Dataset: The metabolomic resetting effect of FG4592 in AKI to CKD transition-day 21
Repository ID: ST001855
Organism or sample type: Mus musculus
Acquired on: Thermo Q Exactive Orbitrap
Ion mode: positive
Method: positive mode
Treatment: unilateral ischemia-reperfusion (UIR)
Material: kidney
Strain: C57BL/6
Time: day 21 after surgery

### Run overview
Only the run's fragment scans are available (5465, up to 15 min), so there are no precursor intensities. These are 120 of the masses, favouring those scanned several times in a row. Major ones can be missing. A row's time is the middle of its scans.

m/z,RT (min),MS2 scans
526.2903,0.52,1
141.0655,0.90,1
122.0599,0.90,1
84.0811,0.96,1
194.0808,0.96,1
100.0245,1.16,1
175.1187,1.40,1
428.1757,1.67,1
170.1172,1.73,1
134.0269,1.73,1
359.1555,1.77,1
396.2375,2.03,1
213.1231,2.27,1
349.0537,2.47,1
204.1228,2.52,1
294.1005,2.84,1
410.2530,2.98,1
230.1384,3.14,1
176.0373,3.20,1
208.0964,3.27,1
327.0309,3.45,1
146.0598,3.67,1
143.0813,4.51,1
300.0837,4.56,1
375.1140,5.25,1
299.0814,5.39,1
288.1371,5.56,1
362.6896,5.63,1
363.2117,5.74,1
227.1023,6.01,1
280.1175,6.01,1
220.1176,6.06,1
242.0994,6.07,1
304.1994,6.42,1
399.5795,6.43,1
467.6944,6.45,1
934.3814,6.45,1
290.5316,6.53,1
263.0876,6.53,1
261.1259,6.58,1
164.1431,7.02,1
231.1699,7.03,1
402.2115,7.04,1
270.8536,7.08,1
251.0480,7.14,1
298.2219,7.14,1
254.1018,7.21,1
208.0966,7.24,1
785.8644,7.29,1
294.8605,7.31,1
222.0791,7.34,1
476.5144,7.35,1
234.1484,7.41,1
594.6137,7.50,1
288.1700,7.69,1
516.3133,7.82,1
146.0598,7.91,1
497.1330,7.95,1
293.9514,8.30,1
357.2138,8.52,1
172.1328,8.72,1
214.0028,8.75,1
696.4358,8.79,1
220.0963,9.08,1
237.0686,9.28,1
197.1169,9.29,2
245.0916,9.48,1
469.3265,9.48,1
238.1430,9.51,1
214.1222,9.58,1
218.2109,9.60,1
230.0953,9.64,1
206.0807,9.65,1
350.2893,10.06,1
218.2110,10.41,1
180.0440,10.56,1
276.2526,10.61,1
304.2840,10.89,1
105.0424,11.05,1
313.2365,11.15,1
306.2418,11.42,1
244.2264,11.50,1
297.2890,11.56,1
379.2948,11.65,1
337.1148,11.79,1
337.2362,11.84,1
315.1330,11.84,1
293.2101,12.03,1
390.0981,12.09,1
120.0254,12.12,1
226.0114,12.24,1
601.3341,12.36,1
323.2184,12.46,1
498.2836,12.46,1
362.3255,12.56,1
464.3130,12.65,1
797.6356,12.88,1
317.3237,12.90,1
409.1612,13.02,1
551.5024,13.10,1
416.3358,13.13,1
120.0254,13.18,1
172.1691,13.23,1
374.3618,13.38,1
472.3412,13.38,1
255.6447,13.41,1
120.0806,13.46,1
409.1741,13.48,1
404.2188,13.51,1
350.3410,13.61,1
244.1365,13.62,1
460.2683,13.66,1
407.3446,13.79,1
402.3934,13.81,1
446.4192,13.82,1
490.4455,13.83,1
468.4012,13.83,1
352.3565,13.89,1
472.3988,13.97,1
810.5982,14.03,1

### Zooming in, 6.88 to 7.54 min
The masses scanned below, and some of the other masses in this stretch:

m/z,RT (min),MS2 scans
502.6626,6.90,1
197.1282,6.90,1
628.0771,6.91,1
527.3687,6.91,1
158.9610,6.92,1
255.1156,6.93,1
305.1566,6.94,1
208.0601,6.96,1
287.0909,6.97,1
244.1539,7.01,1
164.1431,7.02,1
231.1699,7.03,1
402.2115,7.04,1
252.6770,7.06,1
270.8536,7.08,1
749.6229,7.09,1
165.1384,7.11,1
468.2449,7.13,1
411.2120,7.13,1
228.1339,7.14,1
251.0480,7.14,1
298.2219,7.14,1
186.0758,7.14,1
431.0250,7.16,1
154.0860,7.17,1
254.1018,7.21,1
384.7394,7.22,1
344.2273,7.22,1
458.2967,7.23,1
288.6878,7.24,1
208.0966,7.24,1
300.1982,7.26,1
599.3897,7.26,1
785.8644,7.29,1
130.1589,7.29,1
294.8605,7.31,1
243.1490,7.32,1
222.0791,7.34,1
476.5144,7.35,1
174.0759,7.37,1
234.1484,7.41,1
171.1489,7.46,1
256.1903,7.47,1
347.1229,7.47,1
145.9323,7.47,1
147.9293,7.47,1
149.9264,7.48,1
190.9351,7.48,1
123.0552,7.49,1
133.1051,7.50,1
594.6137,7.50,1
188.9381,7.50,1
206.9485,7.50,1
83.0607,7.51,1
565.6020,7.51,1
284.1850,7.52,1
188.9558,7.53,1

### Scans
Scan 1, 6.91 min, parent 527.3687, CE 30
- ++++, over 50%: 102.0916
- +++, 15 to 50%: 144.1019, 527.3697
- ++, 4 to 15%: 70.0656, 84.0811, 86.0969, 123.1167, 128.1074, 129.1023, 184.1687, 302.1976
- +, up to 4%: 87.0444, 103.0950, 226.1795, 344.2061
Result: Likely formula C28H50N2O7 ([M+H]+, ion C28H51N2O7+).
Annotated peaks:
- 70.0656 = C4H8N+
- 84.0811 = C5H10N+
- 86.0969 = C5H12N+
- 102.0916 = C5H12NO+
- 123.1167 = C9H15+
- 128.1074 = C7H14NO+
- 129.1023 = C6H13N2O+
- 144.1019 = C7H14NO2+
- 302.1976 = C15H28NO5+
- 527.3697 = C28H51N2O7+ precursor
Candidates for C28H50N2O7 [M+H]+, with the chance of each:
- CC(=O)OCCN1C(C)(C)CC(OC(=O)CCC(=O)OC2CC(C)(C)N(CCO)C(C)(C)C2)CC1(C)C (in silico) 13%
- not listed 87%

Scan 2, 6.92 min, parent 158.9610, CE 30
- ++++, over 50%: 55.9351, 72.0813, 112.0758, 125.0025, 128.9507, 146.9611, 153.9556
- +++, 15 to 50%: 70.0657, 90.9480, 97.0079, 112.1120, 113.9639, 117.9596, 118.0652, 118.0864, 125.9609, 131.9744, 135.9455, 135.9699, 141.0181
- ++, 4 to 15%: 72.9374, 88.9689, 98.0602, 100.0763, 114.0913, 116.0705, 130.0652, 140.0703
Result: Likely iron adduct ion: FeC3H5NO3+.

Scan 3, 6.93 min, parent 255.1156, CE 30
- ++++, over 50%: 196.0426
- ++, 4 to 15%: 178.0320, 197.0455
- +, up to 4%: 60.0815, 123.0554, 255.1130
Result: Likely formula C12H19N2O2S ([M]+, ion C12H19N2O2S+).
Annotated peaks:
- 178.0320 = C9H8NOS+
- 196.0426 = C9H10NO2S+ loss of C3H9N
Candidates for C12H19N2O2S [M]+, with the chance of each:
- C[N+](C)(C)CC(O)CC(=O)Sc1ccccn1 (in silico) 15%
- not listed 85%

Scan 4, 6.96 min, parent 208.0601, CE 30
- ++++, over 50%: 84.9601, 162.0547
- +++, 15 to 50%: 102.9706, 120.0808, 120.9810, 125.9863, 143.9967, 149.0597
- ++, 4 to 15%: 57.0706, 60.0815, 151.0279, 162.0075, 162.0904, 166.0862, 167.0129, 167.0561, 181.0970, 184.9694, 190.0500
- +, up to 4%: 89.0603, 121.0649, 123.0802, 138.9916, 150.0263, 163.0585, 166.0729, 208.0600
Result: Likely calcium adduct ion: CaC4H14N3O4+. The spectrum may be mixed.

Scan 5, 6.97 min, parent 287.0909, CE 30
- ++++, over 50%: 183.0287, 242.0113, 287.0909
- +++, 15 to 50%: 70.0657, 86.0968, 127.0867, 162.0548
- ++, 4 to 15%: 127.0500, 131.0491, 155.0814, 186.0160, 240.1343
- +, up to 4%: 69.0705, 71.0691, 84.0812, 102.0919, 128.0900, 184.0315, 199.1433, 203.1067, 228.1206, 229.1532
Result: Low-mass fragments fit 155.0814 C7H11N2O2+, 127.0867 C6H11N2O+, 127.0500 C5H7N2O2+, 86.0968 C5H12N+, 70.0657 C4H8N+.

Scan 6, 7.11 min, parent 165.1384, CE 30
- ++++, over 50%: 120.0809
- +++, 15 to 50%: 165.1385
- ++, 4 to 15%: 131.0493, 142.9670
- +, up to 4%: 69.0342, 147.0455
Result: Ion formula probably C10H17N2+. The call may need more than this one scan.
Annotated peaks:
- 120.0809 = C8H10N+ loss of C2H7N
- 165.1385 = C10H17N2+ precursor

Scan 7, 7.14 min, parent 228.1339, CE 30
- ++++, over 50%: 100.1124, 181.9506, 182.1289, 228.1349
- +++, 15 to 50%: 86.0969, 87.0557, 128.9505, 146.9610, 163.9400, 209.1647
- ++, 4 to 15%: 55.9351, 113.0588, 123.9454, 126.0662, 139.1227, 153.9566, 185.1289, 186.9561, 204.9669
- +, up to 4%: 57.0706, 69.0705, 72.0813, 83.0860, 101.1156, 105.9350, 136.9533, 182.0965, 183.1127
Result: Ion formula probably C10H18N3O3+.
Annotated peaks:
- 86.0969 = C5H12N+
- 87.0557 = C3H7N2O+
- 100.1124 = C6H14N+
- 126.0662 = C5H8N3O+
- 139.1227 = C8H15N2+ loss of C2H3NO3
- 182.1289 = C9H16N3O+ loss of CH2O2
- 185.1289 = C9H17N2O2+ loss of HNCO
- 228.1349 = C10H18N3O3+ precursor

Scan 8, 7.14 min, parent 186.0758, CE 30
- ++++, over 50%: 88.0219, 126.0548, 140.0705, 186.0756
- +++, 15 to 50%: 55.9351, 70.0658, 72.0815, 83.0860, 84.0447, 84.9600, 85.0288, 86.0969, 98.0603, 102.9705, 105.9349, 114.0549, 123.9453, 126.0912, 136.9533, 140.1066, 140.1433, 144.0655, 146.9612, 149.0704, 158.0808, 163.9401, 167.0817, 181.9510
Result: The ion is C8H12NO4+. The spectrum may be mixed.
Annotated peaks:
- 70.0658 = C4H8N+
- 72.0815 = C4H10N+
- 83.0860 = C6H11+
- 84.0447 = C4H6NO+
- 85.0288 = C4H5O2+
- 86.0969 = C5H12N+ loss of C3O4
- 98.0603 = C5H8NO+ loss of C3H4O3
- 114.0549 = C5H8NO2+ loss of C3H4O2
- 126.0548 = C6H8NO2+ loss of C2H4O2
- 140.0705 = C7H10NO2+ loss of CH2O2
- 144.0655 = C6H10NO3+ loss of C2H2O
- 158.0808 = C7H12NO3+ loss of CO
- 186.0756 = C8H12NO4+ precursor

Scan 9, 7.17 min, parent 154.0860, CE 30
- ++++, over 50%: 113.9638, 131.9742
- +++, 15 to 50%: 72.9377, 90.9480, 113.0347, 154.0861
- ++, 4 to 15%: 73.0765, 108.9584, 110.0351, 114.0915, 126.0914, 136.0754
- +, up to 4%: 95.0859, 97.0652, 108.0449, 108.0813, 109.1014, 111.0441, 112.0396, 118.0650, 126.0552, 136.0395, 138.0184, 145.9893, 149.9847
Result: Ion formula probably C8H12NO2+. Much of the strong signal is not assigned to this ion.

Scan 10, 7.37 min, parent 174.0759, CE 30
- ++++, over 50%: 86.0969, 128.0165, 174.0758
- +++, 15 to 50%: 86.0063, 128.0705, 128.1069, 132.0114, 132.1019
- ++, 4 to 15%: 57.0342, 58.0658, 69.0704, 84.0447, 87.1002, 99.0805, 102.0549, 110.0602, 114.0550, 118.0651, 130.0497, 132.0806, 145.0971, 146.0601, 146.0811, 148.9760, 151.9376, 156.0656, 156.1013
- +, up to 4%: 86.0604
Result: Ion formula probably C7H12NO4+. The spectrum may be mixed.

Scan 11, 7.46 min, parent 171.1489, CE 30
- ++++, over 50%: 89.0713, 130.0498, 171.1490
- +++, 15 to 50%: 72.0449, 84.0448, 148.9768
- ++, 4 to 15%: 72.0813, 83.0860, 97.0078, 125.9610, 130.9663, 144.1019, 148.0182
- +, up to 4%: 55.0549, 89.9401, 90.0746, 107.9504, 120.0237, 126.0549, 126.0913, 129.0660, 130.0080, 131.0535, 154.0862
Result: Ion formula probably C9H19N2O+.

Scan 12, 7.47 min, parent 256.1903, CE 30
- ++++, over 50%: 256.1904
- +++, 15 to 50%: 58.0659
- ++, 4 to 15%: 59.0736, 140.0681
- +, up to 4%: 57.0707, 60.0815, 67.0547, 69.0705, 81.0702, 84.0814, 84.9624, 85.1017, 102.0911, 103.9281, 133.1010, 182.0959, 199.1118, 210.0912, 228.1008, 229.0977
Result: Ion formula probably C14H26NO3+. The call may need more than this one scan.
Annotated peaks:
- 81.0702 = C6H9+
- 133.1010 = C10H13+
- 256.1904 = C14H26NO3+ precursor

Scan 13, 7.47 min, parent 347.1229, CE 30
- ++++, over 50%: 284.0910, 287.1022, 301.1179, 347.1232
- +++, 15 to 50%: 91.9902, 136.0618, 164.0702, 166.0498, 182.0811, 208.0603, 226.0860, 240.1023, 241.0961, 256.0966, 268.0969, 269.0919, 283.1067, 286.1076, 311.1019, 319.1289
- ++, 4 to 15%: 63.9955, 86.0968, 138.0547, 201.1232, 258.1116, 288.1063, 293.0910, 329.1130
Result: Likely formula C17H18N2O6 ([M+H]+, ion C17H19N2O6+).
Annotated peaks:
- 86.0968 = C5H12N+
- 138.0547 = C7H8NO2+
- 164.0702 = C9H10NO2+
- 166.0498 = C8H8NO3+
- 182.0811 = C9H12NO3+
- 208.0603 = C10H10NO4+
- 226.0860 = C14H12NO2+
- 240.1023 = C15H14NO2+
- 256.0966 = C15H14NO3+ loss of C2H5NO3
- 268.0969 = C16H14NO3+ loss of CH5NO3
- 269.0919 = C15H13N2O3+ loss of C2H6O3
- 286.1076 = C16H16NO4+ loss of CH3NO2
- 287.1022 = C15H15N2O4+ loss of C2H4O2
- 301.1179 = C16H17N2O4+ loss of CH2O2
- 311.1019 = C17H15N2O4+ loss of 2 H2O
- 319.1289 = C16H19N2O5+ loss of CO
- 329.1130 = C17H17N2O5+ loss of H2O
- 347.1232 = C17H19N2O6+ precursor

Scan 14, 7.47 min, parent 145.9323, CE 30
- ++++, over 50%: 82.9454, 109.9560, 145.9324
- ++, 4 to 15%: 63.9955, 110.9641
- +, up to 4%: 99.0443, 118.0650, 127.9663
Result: Likely formula C2H2Cl3N ([M+H]+, ion C2H3Cl3N+).
Annotated peaks:
- 63.9955 = CH3ClN+ loss of CCl2
- 82.9454 = CHCl2+ loss of CH2ClN
- 109.9560 = C2H2Cl2N+ loss of HCl
- 145.9324 = C2H3Cl3N+ precursor
Candidates for C2H2Cl3N [M+H]+, with the chance of each:
- 2,2-dichloroethanimidoyl chloride, N=C(Cl)C(Cl)Cl 49%
- N-(dichloromethyl)methanimidoyl chloride, ClC=NC(Cl)Cl 10%
- 2,2,2-trichloroethanimine, N=CC(Cl)(Cl)Cl 5%
- not listed 36%

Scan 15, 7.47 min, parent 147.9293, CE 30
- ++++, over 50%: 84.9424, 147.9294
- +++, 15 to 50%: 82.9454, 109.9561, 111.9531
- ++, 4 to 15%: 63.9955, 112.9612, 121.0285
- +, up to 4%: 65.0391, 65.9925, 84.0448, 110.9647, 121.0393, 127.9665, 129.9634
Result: Ion formula probably C2H3Cl3N+. What was isolated is the M+2 isotope of that ion.

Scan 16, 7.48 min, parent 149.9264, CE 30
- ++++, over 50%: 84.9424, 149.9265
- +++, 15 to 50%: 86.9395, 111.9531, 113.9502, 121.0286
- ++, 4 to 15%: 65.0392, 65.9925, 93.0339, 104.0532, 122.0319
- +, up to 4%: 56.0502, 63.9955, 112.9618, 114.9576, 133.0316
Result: Reads as inorganic or metal-containing ion. This scan alone may not settle the call.

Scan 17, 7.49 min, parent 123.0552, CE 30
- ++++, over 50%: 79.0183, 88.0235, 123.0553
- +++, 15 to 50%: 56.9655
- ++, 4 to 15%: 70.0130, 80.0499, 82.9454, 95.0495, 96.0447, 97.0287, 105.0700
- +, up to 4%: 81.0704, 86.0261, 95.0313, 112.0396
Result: Likely formula C6H6N2O ([M+H]+, ion C6H7N2O+).

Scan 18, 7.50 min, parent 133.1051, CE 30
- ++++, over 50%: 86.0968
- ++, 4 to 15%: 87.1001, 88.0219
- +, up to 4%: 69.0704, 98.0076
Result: Likely formula C6H13NO2 ([M+H]+, ion C6H14NO2+). Class: Carboxylic acids and derivatives. What was isolated is the M+1 isotope of that ion.

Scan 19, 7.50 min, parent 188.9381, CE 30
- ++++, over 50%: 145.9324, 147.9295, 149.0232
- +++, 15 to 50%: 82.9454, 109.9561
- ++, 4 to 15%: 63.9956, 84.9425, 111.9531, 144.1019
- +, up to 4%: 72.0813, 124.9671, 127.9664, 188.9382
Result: Reads as inorganic or metal-containing ion.

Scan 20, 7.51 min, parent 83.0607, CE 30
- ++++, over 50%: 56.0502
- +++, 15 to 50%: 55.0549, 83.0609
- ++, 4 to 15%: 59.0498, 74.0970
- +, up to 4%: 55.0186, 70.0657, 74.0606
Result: Neutral losses: HCN to 56.0502.

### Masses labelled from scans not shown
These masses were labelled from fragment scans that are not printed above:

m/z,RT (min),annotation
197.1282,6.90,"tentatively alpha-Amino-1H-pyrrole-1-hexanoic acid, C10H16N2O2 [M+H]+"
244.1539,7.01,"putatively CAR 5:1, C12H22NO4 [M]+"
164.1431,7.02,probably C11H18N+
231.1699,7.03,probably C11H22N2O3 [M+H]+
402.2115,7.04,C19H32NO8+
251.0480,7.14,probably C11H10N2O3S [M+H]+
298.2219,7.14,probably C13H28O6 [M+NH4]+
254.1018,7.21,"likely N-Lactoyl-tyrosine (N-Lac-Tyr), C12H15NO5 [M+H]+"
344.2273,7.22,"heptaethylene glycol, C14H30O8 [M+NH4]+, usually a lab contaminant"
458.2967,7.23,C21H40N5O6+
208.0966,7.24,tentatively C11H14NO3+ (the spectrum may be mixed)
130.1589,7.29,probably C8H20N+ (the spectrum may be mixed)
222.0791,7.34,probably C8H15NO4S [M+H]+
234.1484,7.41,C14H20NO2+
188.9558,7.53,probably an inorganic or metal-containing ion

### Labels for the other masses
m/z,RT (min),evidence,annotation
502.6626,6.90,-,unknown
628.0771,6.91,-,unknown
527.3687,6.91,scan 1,probably C28H50N2O7 [M+H]+
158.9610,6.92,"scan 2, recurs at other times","probably an iron adduct ion (perhaps background, or a peak's tail)"
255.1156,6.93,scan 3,probably C12H19N2O2S [M]+
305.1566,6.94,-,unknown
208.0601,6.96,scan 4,probably a calcium adduct ion
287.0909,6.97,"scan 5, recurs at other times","unknown (perhaps background, or a peak's tail)"
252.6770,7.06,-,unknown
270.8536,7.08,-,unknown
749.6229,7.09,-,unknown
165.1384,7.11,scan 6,tentatively C10H17N2+
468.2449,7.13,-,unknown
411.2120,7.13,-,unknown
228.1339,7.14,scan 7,tentatively C10H18N3O3+
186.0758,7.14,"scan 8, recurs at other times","C8H12NO4+ (the spectrum may be mixed) (perhaps background, or a peak's tail)"
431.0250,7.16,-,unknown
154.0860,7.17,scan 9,tentatively C8H12NO2+ (the spectrum may be mixed)
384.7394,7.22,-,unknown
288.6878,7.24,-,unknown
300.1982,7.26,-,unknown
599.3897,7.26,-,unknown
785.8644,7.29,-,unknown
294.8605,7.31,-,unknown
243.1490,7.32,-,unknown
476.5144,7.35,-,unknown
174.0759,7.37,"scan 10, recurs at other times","tentatively C7H12NO4+ (the spectrum may be mixed) (perhaps background, or a peak's tail)"
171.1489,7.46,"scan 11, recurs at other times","tentatively C9H19N2O+ (perhaps background, or a peak's tail)"
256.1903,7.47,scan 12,tentatively C14H26NO3+
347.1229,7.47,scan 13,probably C17H18N2O6 [M+H]+
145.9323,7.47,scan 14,probably C2H2Cl3N [M+H]+
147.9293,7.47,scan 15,perhaps an isotope peak of C2H3Cl3N+
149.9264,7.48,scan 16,probably an inorganic or metal-containing ion
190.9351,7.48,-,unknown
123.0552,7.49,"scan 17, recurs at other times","probably C6H6N2O [M+H]+ (perhaps background, or a peak's tail)"
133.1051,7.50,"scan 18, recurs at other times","perhaps an isotope peak of C6H14NO2+ (perhaps background, or a peak's tail)"
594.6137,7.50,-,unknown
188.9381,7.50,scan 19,probably an inorganic or metal-containing ion
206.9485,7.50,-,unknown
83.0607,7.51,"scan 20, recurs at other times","unknown (perhaps background, or a peak's tail)"
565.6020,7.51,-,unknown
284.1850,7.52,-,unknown